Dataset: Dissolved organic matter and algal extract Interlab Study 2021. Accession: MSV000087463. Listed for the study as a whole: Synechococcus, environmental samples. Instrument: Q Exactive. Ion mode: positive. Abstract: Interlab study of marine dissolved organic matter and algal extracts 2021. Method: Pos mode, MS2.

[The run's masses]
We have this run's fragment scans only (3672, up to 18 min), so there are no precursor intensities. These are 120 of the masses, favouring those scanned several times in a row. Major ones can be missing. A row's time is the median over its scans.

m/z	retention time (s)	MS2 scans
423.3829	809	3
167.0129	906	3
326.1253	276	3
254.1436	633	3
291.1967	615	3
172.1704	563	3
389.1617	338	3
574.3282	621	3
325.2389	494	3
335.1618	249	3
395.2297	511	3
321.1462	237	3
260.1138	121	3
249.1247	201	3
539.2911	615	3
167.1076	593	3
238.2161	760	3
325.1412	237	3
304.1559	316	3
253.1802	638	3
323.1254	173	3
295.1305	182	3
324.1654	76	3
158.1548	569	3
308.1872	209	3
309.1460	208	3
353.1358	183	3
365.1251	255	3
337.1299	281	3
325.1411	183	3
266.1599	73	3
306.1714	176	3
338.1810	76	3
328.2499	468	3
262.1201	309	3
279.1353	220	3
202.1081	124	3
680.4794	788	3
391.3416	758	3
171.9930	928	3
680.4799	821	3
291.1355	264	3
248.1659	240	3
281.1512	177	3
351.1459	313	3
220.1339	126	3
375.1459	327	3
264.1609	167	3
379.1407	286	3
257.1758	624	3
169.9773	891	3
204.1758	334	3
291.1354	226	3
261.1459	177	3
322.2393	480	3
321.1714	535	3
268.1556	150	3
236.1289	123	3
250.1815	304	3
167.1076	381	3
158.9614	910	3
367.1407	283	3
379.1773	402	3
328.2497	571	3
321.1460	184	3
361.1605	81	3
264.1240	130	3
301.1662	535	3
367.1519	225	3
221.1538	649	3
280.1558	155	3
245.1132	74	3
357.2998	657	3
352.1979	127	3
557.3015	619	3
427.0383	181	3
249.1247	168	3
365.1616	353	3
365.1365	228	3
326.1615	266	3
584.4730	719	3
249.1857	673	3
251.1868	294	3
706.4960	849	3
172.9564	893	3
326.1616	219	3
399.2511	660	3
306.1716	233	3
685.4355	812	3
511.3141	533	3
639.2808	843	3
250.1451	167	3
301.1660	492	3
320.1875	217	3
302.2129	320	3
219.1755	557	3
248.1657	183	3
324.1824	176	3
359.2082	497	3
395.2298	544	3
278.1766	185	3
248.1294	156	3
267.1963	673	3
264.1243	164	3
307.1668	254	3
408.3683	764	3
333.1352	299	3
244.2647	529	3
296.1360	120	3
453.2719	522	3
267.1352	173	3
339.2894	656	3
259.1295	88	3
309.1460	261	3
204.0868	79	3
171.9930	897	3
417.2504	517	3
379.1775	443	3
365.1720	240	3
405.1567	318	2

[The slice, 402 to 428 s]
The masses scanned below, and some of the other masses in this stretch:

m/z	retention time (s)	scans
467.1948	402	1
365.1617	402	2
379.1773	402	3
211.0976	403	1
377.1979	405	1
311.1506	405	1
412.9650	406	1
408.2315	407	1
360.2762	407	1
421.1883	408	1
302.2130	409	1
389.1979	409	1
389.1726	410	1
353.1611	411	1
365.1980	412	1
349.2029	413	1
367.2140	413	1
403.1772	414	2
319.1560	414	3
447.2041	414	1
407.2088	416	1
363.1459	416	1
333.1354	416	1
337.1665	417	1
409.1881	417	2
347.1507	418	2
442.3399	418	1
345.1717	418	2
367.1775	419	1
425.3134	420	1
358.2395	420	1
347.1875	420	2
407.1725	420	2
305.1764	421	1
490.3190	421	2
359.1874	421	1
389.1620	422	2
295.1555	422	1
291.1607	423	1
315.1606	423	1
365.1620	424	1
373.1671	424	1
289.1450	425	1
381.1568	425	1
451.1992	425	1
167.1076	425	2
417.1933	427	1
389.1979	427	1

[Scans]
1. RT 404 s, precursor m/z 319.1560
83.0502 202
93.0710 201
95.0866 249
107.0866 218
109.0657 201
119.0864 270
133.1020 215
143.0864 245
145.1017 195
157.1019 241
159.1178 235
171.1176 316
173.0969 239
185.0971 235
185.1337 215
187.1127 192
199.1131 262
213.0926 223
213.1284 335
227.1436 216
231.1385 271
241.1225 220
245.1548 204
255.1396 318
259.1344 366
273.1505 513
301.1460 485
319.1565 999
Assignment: The ion is C18H23O5+.
Assigned peaks:
83.0502 = C5H7O+
93.0710 = C7H9+
95.0866 = C7H11+
107.0866 = C8H11+
109.0657 = C7H9O+
119.0864 = C9H11+
143.0864 = C11H11+
145.1017 = C11H13+
157.1019 = C12H13+
159.1178 = C12H15+
171.1176 = C13H15+
173.0969 = C12H13O+
185.0971 = C13H13O+
185.1337 = C14H17+
187.1127 = C13H15O+
199.1131 = C14H15O+
213.0926 = C14H13O2+
213.1284 = C15H17O+
227.1436 = C16H19O+ (C2H4O4 lost)
231.1385 = C15H19O2+ (C3H4O3 lost)
241.1225 = C16H17O2+ (C2H6O3 lost)
245.1548 = C16H21O2+ (C2H2O3 lost)
255.1396 = C17H19O2+ (CH2O2 + H2O lost)
259.1344 = C16H19O3+ (C2H4O2 lost)
273.1505 = C17H21O3+ (CH2O2 lost)
301.1460 = C18H21O4+ (H2O lost)
319.1565 = precursor

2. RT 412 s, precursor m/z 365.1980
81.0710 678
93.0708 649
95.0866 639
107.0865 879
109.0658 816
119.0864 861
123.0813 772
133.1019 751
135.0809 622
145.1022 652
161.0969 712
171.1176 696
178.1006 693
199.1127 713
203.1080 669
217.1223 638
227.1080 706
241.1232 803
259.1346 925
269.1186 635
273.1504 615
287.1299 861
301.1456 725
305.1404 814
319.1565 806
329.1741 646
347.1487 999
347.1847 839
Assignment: C20H29O6+; most likely C20H28O6 as [M+H]+. No structure assigned.
Assigned peaks:
81.0710 = C6H9+
93.0708 = C7H9+
95.0866 = C7H11+
107.0865 = C8H11+
109.0658 = C7H9O+
119.0864 = C9H11+
145.1022 = C11H13+
161.0969 = C11H13O+
171.1176 = C13H15+
178.1006 = C11H14O2+•
199.1127 = C14H15O+
203.1080 = C13H15O2+
217.1223 = C14H17O2+
259.1346 = C16H19O3+
269.1186 = C17H17O3+
273.1504 = C17H21O3+ (C3H8O3 lost)
287.1299 = C17H19O4+
301.1456 = C18H21O4+
305.1404 = C17H21O5+ (C3H8O lost)
319.1565 = C18H23O5+ (C2H6O lost)

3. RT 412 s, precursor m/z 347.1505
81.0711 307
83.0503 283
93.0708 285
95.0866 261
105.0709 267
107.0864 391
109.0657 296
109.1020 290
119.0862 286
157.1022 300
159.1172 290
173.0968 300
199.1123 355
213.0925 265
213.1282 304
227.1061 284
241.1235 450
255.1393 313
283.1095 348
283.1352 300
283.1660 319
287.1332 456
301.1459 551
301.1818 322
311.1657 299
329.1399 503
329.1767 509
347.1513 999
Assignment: The ion is C19H23O6+.
Assigned peaks:
81.0711 = C6H9+
83.0503 = C5H7O+
93.0708 = C7H9+
95.0866 = C7H11+
105.0709 = C8H9+
107.0864 = C8H11+
109.0657 = C7H9O+
109.1020 = C8H13+
119.0862 = C9H11+
157.1022 = C12H13+
159.1172 = C12H15+
173.0968 = C12H13O+
199.1123 = C14H15O+
213.0925 = C14H13O2+
213.1282 = C15H17O+
241.1235 = C16H17O2+
255.1393 = C17H19O2+ (C2H4O4 lost)
283.1352 = C18H19O3+ (CH2O2 + H2O lost)
301.1459 = C18H21O4+ (CH2O2 lost)
329.1399 = C19H21O5+ (H2O lost)
347.1513 = precursor

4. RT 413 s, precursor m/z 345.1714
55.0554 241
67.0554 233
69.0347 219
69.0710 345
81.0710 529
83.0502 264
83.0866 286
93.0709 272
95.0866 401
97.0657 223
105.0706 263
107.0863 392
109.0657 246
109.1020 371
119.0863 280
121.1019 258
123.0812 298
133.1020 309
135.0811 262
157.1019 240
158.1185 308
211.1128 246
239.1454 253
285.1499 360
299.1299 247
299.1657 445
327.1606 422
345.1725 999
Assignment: The ion is C20H25O5+.
Assigned peaks:
55.0554 = C4H7+
67.0554 = C5H7+
69.0347 = C4H5O+
69.0710 = C5H9+
81.0710 = C6H9+
83.0502 = C5H7O+
83.0866 = C6H11+
93.0709 = C7H9+
95.0866 = C7H11+
97.0657 = C6H9O+
105.0706 = C8H9+
107.0863 = C8H11+
109.0657 = C7H9O+
109.1020 = C8H13+
119.0863 = C9H11+
157.1019 = C12H13+
211.1128 = C15H15O+
239.1454 = C17H19O+
285.1499 = C18H21O3+ (C2H4O2 lost)
299.1299 = C18H19O4+ (C2H6O lost)
299.1657 = C19H23O3+ (CH2O2 lost)
327.1606 = C20H23O4+ (H2O lost)
345.1725 = precursor

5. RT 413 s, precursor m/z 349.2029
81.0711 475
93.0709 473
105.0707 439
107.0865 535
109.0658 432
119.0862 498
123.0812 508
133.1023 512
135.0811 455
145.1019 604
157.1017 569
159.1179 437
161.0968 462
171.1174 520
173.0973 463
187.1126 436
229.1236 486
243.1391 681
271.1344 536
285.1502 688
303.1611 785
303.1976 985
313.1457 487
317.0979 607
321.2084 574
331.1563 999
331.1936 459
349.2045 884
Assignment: C20H29O5+; most likely C20H28O5 as [M+H]+. No structure assigned.
Assigned peaks:
81.0711 = C6H9+
93.0709 = C7H9+
105.0707 = C8H9+
107.0865 = C8H11+
109.0658 = C7H9O+
119.0862 = C9H11+
145.1019 = C11H13+
157.1017 = C12H13+
159.1179 = C12H15+
161.0968 = C11H13O+
171.1174 = C13H15+
173.0973 = C12H13O+
187.1126 = C13H15O+
229.1236 = C15H17O2+
243.1391 = C16H19O2+
271.1344 = C17H19O3+
285.1502 = C18H21O3+
303.1611 = C18H23O4+ (C2H6O lost)
303.1976 = C19H27O3+ (CH2O2 lost)
321.2084 = C19H29O4+ (CO lost)
331.1936 = C20H27O4+ (H2O lost)
349.2045 = precursor

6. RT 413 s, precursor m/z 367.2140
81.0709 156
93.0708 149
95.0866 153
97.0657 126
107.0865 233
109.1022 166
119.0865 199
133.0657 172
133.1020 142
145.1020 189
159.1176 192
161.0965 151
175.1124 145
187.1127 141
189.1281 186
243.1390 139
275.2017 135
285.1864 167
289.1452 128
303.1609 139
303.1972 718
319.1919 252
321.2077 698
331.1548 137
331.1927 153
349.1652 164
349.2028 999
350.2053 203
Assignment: The ion is C20H31O6+.
Assigned peaks:
81.0709 = C6H9+
93.0708 = C7H9+
95.0866 = C7H11+
97.0657 = C6H9O+
107.0865 = C8H11+
109.1022 = C8H13+
119.0865 = C9H11+
133.0657 = C9H9O+
145.1020 = C11H13+
159.1176 = C12H15+
161.0965 = C11H13O+
175.1124 = C12H15O+
187.1127 = C13H15O+
189.1281 = C13H17O+
275.2017 = C18H27O2+ (C2H4O4 lost)
285.1864 = C19H25O2+
289.1452 = C17H21O4+
303.1609 = C18H23O4+
303.1972 = C19H27O3+ (CH2O2 + H2O lost)
319.1919 = C19H27O4+ (CH4O2 lost)
321.2077 = C19H29O4+ (CH2O2 lost)
331.1927 = C20H27O4+ (2 H2O lost)
349.2028 = C20H29O5+ (H2O lost)

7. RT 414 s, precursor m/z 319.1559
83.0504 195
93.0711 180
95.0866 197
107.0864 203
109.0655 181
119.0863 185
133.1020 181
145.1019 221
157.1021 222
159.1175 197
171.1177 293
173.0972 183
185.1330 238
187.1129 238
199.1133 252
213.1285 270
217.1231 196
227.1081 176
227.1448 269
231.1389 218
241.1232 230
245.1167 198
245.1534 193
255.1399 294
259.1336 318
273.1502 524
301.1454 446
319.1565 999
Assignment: The ion is C18H23O5+.
Assigned peaks:
83.0504 = C5H7O+
93.0711 = C7H9+
95.0866 = C7H11+
107.0864 = C8H11+
109.0655 = C7H9O+
119.0863 = C9H11+
145.1019 = C11H13+
157.1021 = C12H13+
159.1175 = C12H15+
171.1177 = C13H15+
173.0972 = C12H13O+
185.1330 = C14H17+
187.1129 = C13H15O+
199.1133 = C14H15O+
213.1285 = C15H17O+
217.1231 = C14H17O2+
227.1081 = C15H15O2+ (C3H8O3 lost)
227.1448 = C16H19O+ (C2H4O4 lost)
231.1389 = C15H19O2+ (C3H4O3 lost)
241.1232 = C16H17O2+ (C2H6O3 lost)
255.1399 = C17H19O2+ (CH2O2 + H2O lost)
259.1336 = C16H19O3+ (C2H4O2 lost)
273.1502 = C17H21O3+ (CH2O2 lost)
301.1454 = C18H21O4+ (H2O lost)
319.1565 = precursor

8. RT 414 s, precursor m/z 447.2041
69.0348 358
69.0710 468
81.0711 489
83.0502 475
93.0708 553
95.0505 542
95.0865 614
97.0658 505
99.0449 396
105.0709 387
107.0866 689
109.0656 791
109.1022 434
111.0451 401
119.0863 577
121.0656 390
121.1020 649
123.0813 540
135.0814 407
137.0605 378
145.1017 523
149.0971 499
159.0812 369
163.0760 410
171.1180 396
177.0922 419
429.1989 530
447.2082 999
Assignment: The ion is C24H31O8+.
Assigned peaks:
69.0348 = C4H5O+
69.0710 = C5H9+
81.0711 = C6H9+
83.0502 = C5H7O+
93.0708 = C7H9+
95.0505 = C6H7O+
95.0865 = C7H11+
97.0658 = C6H9O+
99.0449 = C5H7O2+
105.0709 = C8H9+
107.0866 = C8H11+
109.0656 = C7H9O+
109.1022 = C8H13+
111.0451 = C6H7O2+
119.0863 = C9H11+
121.0656 = C8H9O+
137.0605 = C8H9O2+
145.1017 = C11H13+
149.0971 = C10H13O+
159.0812 = C11H11O+
163.0760 = C10H11O2+
171.1180 = C13H15+
177.0922 = C11H13O2+
447.2082 = precursor

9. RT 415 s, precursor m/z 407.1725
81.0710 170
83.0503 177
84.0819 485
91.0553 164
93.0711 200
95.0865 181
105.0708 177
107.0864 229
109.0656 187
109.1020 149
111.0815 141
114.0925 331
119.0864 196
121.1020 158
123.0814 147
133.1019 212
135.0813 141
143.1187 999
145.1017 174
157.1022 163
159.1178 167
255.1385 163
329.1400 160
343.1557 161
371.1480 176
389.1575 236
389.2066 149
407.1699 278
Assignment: Formula candidates: C22H23N4O4+ 0.12. Precursor loses CH2O2 + H2O to 343.1557. Low-mass fragments fit 159.1178 C12H15+, 157.1022 C12H13+, 145.1017 C11H13+, 119.0864 C9H11+, 114.0925 C6H12NO+, 111.0815 C7H11O+, 109.1020 C8H13+, 107.0864 C8H11+, 105.0708 C8H9+, 95.0865 C7H11+, 93.0711 C7H9+, 91.0553 C7H7+, 84.0819 C5H10N+, 83.0503 C5H7O+, 81.0710 C6H9+. Commonly read as 91.0553 (benzyl or tropylium), 84.0819 (lysine or pipecolate immonium), though other structures fit.

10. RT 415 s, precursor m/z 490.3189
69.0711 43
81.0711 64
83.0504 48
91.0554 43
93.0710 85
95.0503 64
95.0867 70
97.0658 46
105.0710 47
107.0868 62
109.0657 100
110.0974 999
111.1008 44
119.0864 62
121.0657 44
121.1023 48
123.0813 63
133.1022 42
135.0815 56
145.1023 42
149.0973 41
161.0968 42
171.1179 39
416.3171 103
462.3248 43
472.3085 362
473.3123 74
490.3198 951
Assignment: The ion is C28H44NO6+.
Assigned peaks:
69.0711 = C5H9+
81.0711 = C6H9+
83.0504 = C5H7O+
91.0554 = C7H7+
93.0710 = C7H9+
95.0503 = C6H7O+
95.0867 = C7H11+
97.0658 = C6H9O+
105.0710 = C8H9+
107.0868 = C8H11+
109.0657 = C7H9O+
110.0974 = C7H12N+
119.0864 = C9H11+
121.0657 = C8H9O+
145.1023 = C11H13+
149.0973 = C10H13O+
161.0968 = C11H13O+
416.3171 = C26H42NO3+ (C2H2O3 lost)
462.3248 = C27H44NO5+ (CO lost)
472.3085 = C28H42NO5+ (H2O lost)
490.3198 = precursor

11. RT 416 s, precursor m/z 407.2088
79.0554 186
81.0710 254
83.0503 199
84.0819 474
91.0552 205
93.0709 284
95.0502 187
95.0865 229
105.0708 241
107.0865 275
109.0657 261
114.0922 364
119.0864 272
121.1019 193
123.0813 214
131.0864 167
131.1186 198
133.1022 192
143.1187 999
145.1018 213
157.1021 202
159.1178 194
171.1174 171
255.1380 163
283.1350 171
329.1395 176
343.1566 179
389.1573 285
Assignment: Formula candidates: C23H27N4O3+ 0.18. Low-mass fragments fit 171.1174 C13H15+, 159.1178 C12H15+, 157.1021 C12H13+, 145.1018 C11H13+, 131.0864 C10H11+, 119.0864 C9H11+, 109.0657 C7H9O+, 107.0865 C8H11+, 105.0708 C8H9+, 95.0865 C7H11+, 95.0502 C6H7O+, 93.0709 C7H9+, 91.0552 C7H7+, 84.0819 C5H10N+, 83.0503 C5H7O+, 81.0710 C6H9+, 79.0554 C6H7+. Commonly read as 91.0552 (benzyl or tropylium), 84.0819 (lysine or pipecolate immonium), though other structures fit.

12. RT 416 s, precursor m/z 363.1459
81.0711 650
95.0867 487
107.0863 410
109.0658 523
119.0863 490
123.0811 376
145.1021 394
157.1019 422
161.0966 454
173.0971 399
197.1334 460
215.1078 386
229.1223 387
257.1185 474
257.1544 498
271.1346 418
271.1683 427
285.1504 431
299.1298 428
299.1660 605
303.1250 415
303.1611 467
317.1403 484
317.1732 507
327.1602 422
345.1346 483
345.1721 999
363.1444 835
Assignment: C19H23O7+; most likely C19H22O7 as [M+H]+. No structure assigned.
Chance of each structure for C19H22O7 [M+H]+:
Nagilactone C, CC(C)c1oc(=O)cc2c1C(O)C1OC(=O)C3(C)C(O)C4OC4C2(C)C13 (14%)
CC1C(=O)OC2CC34C5OC(=O)C3(OC3OC(=O)C(C)C34C(C)C5C)C21 (4%)
other (82%)
Assigned peaks:
81.0711 = C6H9+
95.0867 = C7H11+
107.0863 = C8H11+
109.0658 = C7H9O+
119.0863 = C9H11+
145.1021 = C11H13+
157.1019 = C12H13+
161.0966 = C11H13O+
173.0971 = C12H13O+
197.1334 = C15H17+
215.1078 = C14H15O2+
229.1223 = C15H17O2+
257.1185 = C16H17O3+
257.1544 = C17H21O2+
271.1346 = C17H19O3+ (C2H4O4 lost)
285.1504 = C18H21O3+ (CH2O4 lost)
299.1298 = C18H19O4+ (CH2O2 + H2O lost)
303.1250 = C17H19O5+ (C2H4O2 lost)
317.1403 = C18H21O5+ (CH2O2 lost)
345.1346 = C19H21O6+ (H2O lost)
363.1444 = precursor

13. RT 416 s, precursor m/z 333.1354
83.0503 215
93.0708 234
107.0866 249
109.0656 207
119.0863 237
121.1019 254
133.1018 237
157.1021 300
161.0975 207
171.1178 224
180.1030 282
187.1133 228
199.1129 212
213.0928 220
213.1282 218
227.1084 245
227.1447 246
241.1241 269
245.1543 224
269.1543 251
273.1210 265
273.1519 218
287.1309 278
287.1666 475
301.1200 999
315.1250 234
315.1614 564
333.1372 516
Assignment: Tentative composition C18H21O6+.
Assigned peaks:
83.0503 = C5H7O+
93.0708 = C7H9+
107.0866 = C8H11+
109.0656 = C7H9O+
119.0863 = C9H11+
157.1021 = C12H13+
161.0975 = C11H13O+
171.1178 = C13H15+
187.1133 = C13H15O+
199.1129 = C14H15O+
213.0928 = C14H13O2+
213.1282 = C15H17O+
227.1084 = C15H15O2+
227.1447 = C16H19O+
241.1241 = C16H17O2+ (C2H4O4 lost)
245.1543 = C16H21O2+ (C2O4 lost)
287.1309 = C17H19O4+ (CH2O2 lost)
315.1250 = C18H19O5+ (H2O lost)
333.1372 = precursor

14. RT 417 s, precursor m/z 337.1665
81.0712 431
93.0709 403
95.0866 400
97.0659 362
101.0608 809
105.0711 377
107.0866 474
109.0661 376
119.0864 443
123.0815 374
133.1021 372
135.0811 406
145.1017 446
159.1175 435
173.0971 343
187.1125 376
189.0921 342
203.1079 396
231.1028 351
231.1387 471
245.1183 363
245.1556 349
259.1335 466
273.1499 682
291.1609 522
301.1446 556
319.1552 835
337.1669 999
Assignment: The ion is C18H25O6+.
Assigned peaks:
81.0712 = C6H9+
93.0709 = C7H9+
95.0866 = C7H11+
97.0659 = C6H9O+
101.0608 = C5H9O2+
105.0711 = C8H9+
107.0866 = C8H11+
109.0661 = C7H9O+
119.0864 = C9H11+
145.1017 = C11H13+
159.1175 = C12H15+
173.0971 = C12H13O+
187.1125 = C13H15O+
189.0921 = C12H13O2+
203.1079 = C13H15O2+
231.1028 = C14H15O3+
231.1387 = C15H19O2+
245.1183 = C15H17O3+ (C3H8O3 lost)
245.1556 = C16H21O2+ (C2H4O4 lost)
259.1335 = C16H19O3+ (C2H6O3 lost)
273.1499 = C17H21O3+ (CH2O2 + H2O lost)
291.1609 = C17H23O4+ (CH2O2 lost)
301.1446 = C18H21O4+ (2 H2O lost)
319.1552 = C18H23O5+ (H2O lost)
337.1669 = precursor

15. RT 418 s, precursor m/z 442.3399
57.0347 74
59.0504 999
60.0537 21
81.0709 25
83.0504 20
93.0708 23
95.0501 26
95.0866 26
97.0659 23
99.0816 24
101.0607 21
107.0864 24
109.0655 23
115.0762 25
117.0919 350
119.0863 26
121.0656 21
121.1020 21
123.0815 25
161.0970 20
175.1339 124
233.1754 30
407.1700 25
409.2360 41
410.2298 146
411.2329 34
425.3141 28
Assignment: Tentatively PPG (7), CC(O)COC(C)COC(C)COC(C)COC(C)COC(C)COC(C)CO (C21H44O8, [M+NH4]+). Likely class: Organooxygen compounds.
Chance of each structure for C21H44O8 [M+NH4]+:
PPG (7), CC(O)COC(C)COC(C)COC(C)COC(C)COC(C)COC(C)CO (69%)
CC(O)COCC(C)OCC(C)OCC(C)OCC(C)OCC(C)OCC(C)O (5%)
other (26%)
Assigned peaks:
57.0347 = C3H5O+
59.0504 = C3H7O+
117.0919 = C6H13O2+
175.1339 = C9H19O3+

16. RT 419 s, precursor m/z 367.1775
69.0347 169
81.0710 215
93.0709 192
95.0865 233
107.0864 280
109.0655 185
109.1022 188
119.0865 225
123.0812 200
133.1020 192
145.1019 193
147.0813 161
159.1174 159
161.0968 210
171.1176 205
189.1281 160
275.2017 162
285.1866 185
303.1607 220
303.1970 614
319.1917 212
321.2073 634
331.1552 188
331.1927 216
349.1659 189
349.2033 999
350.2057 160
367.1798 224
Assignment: C19H27O7+; most likely C19H26O7 as [M+H]+. No structure assigned.
Assigned peaks:
69.0347 = C4H5O+
81.0710 = C6H9+
93.0709 = C7H9+
95.0865 = C7H11+
107.0864 = C8H11+
109.0655 = C7H9O+
109.1022 = C8H13+
119.0865 = C9H11+
145.1019 = C11H13+
147.0813 = C10H11O+
159.1174 = C12H15+
161.0968 = C11H13O+
171.1176 = C13H15+
189.1281 = C13H17O+
303.1607 = C18H23O4+ (CH2O2 + H2O lost)
331.1552 = C19H23O5+ (2 H2O lost)
349.1659 = C19H25O6+ (H2O lost)
367.1798 = precursor

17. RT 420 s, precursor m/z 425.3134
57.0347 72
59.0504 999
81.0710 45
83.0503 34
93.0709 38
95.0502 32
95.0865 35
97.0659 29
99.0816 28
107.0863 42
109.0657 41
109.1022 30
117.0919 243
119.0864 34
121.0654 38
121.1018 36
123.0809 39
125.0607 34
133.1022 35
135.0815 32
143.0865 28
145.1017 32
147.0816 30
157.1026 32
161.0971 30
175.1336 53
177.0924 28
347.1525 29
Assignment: Elutes with scan 15, and the two masses fit one molecule, C21H44O8, as [M+NH4]+ there and [M+H]+ here. Likely PPG (7), CC(O)COC(C)COC(C)COC(C)COC(C)COC(C)COC(C)CO (C21H44O8, [M+H]+). Likely class: Organooxygen compounds.
Chance of each structure for C21H44O8 [M+H]+:
PPG (7), CC(O)COC(C)COC(C)COC(C)COC(C)COC(C)COC(C)CO (78%)
other (22%)
Assigned peaks:
57.0347 = C3H5O+
59.0504 = C3H7O+
81.0710 = C6H9+
107.0863 = C8H11+
109.0657 = C7H9O+
117.0919 = C6H13O2+
175.1336 = C9H19O3+

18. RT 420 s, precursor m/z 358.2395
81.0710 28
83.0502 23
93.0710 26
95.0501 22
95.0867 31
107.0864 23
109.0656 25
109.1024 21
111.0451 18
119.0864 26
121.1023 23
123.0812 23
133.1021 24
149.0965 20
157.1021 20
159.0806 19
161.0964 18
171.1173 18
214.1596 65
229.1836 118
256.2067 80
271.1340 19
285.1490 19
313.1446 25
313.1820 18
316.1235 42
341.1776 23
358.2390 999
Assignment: The ion is C22H32NO3+.
Assigned peaks:
81.0710 = C6H9+
83.0502 = C5H7O+
93.0710 = C7H9+
95.0501 = C6H7O+
95.0867 = C7H11+
107.0864 = C8H11+
109.0656 = C7H9O+
109.1024 = C8H13+
111.0451 = C6H7O2+
119.0864 = C9H11+
149.0965 = C10H13O+
157.1021 = C12H13+
159.0806 = C11H11O+
161.0964 = C11H13O+
171.1173 = C13H15+
214.1596 = C15H20N+
229.1836 = C16H23N+•
256.2067 = C18H26N+
271.1340 = C17H19O3+ (C5H13N lost)
285.1490 = C18H21O3+ (C4H11N lost)
313.1820 = C20H25O3+ (C2H7N lost)
358.2390 = precursor

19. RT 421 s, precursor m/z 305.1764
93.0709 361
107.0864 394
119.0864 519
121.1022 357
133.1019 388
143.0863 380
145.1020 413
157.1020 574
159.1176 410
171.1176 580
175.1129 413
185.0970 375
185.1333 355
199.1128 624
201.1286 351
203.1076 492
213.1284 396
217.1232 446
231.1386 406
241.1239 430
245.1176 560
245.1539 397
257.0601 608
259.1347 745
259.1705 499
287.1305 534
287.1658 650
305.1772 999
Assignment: The ion is C18H25O4+.
Assigned peaks:
93.0709 = C7H9+
107.0864 = C8H11+
119.0864 = C9H11+
143.0863 = C11H11+
145.1020 = C11H13+
157.1020 = C12H13+
159.1176 = C12H15+
171.1176 = C13H15+
175.1129 = C12H15O+
185.0970 = C13H13O+
185.1333 = C14H17+
199.1128 = C14H15O+
201.1286 = C14H17O+
203.1076 = C13H15O2+
213.1284 = C15H17O+ (C3H8O3 lost)
217.1232 = C14H17O2+ (C4H8O2 lost)
231.1386 = C15H19O2+ (C3H6O2 lost)
241.1239 = C16H17O2+
245.1176 = C15H17O3+ (C3H8O lost)
245.1539 = C16H21O2+ (C2H4O2 lost)
259.1347 = C16H19O3+ (C2H6O lost)
259.1705 = C17H23O2+ (CH2O2 lost)
287.1658 = C18H23O3+ (H2O lost)
305.1772 = precursor

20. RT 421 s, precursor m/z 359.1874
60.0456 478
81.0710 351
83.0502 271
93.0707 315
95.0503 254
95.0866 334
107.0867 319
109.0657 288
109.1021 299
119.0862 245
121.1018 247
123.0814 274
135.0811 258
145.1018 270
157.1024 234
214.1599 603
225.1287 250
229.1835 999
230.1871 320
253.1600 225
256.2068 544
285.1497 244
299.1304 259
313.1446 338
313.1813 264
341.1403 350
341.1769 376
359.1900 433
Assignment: C21H27O5+; most likely C21H26O5 as [M+H]+. No structure assigned.
Assigned peaks:
81.0710 = C6H9+
83.0502 = C5H7O+
93.0707 = C7H9+
95.0503 = C6H7O+
95.0866 = C7H11+
107.0867 = C8H11+
109.0657 = C7H9O+
109.1021 = C8H13+
119.0862 = C9H11+
145.1018 = C11H13+
157.1024 = C12H13+
225.1287 = C16H17O+
253.1600 = C18H21O+
285.1497 = C18H21O3+ (C3H6O2 lost)
299.1304 = C18H19O4+ (C3H8O lost)
313.1446 = C19H21O4+ (C2H6O lost)
313.1813 = C20H25O3+ (CH2O2 lost)
341.1769 = C21H25O4+ (H2O lost)
359.1900 = precursor

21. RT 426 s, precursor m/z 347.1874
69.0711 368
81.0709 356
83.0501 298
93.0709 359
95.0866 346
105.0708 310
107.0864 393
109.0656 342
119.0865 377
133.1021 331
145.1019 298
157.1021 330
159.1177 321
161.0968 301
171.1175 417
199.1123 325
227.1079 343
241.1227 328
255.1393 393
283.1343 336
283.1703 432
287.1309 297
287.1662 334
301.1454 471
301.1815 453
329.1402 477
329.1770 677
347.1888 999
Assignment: The ion is C20H27O5+.
Assigned peaks:
69.0711 = C5H9+
81.0709 = C6H9+
83.0501 = C5H7O+
93.0709 = C7H9+
95.0866 = C7H11+
105.0708 = C8H9+
107.0864 = C8H11+
109.0656 = C7H9O+
119.0865 = C9H11+
145.1019 = C11H13+
157.1021 = C12H13+
159.1177 = C12H15+
161.0968 = C11H13O+
171.1175 = C13H15+
199.1123 = C14H15O+
227.1079 = C15H15O2+
241.1227 = C16H17O2+
255.1393 = C17H19O2+ (C3H8O3 lost)
283.1343 = C18H19O3+
283.1703 = C19H23O2+ (CH2O2 + H2O lost)
287.1309 = C17H19O4+ (C3H8O lost)
287.1662 = C18H23O3+ (C2H4O2 lost)
301.1454 = C18H21O4+ (C2H6O lost)
301.1815 = C19H25O3+ (CH2O2 lost)
329.1770 = C20H25O4+ (H2O lost)
347.1888 = precursor

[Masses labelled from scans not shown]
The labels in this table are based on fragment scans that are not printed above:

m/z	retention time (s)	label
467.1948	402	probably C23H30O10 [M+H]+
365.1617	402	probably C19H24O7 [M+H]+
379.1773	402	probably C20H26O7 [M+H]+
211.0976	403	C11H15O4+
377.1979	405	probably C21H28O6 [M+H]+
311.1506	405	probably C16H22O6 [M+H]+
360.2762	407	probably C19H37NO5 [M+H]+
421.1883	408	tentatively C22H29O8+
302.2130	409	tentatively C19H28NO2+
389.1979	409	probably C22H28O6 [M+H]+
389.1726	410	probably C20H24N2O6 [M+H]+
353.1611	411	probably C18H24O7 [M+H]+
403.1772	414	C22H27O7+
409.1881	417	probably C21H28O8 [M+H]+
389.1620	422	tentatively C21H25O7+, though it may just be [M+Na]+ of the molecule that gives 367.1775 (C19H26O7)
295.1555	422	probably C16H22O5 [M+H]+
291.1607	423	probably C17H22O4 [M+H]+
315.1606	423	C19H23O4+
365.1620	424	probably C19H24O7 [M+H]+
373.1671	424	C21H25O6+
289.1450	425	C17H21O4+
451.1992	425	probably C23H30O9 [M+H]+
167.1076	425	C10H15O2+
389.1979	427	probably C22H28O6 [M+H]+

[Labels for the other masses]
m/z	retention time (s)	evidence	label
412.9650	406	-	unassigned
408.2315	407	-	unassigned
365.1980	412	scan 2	probably C20H28O6 [M+H]+
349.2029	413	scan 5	probably C20H28O5 [M+H]+
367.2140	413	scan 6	C20H31O6+
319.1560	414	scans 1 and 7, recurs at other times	C18H23O5+ (perhaps background, or a peak's tail)
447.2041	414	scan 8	C24H31O8+
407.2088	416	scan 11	unassigned
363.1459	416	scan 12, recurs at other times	probably C19H22O7 [M+H]+ (perhaps background, or a peak's tail)
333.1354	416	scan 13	tentatively C18H21O6+
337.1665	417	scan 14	C18H25O6+
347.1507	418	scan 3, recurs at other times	C19H23O6+ (perhaps background, or a peak's tail)
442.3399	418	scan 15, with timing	probably [M+NH4]+ of the molecule that gives 425.3134 (likely PPG (7)), usually a lab contaminant
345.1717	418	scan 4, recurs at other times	C20H25O5+ (perhaps background, or a peak's tail)
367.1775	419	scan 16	probably C19H26O7 [M+H]+
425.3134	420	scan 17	likely PPG (7), C21H44O8 [M+H]+, usually a lab contaminant
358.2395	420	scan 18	C22H32NO3+
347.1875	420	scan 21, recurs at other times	C20H27O5+ (perhaps background, or a peak's tail)
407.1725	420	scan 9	unassigned
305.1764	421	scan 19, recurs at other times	C18H25O4+ (perhaps background, or a peak's tail)
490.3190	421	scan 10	C28H44NO6+
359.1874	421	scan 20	probably C21H26O5 [M+H]+
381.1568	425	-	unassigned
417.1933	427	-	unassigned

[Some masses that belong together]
- At 420 s, 2 masses probably come from one molecule, likely PPG (7) (C21H44O8), usually a lab contaminant: 425.3134 [M+H]+ and 442.3399 [M+NH4]+.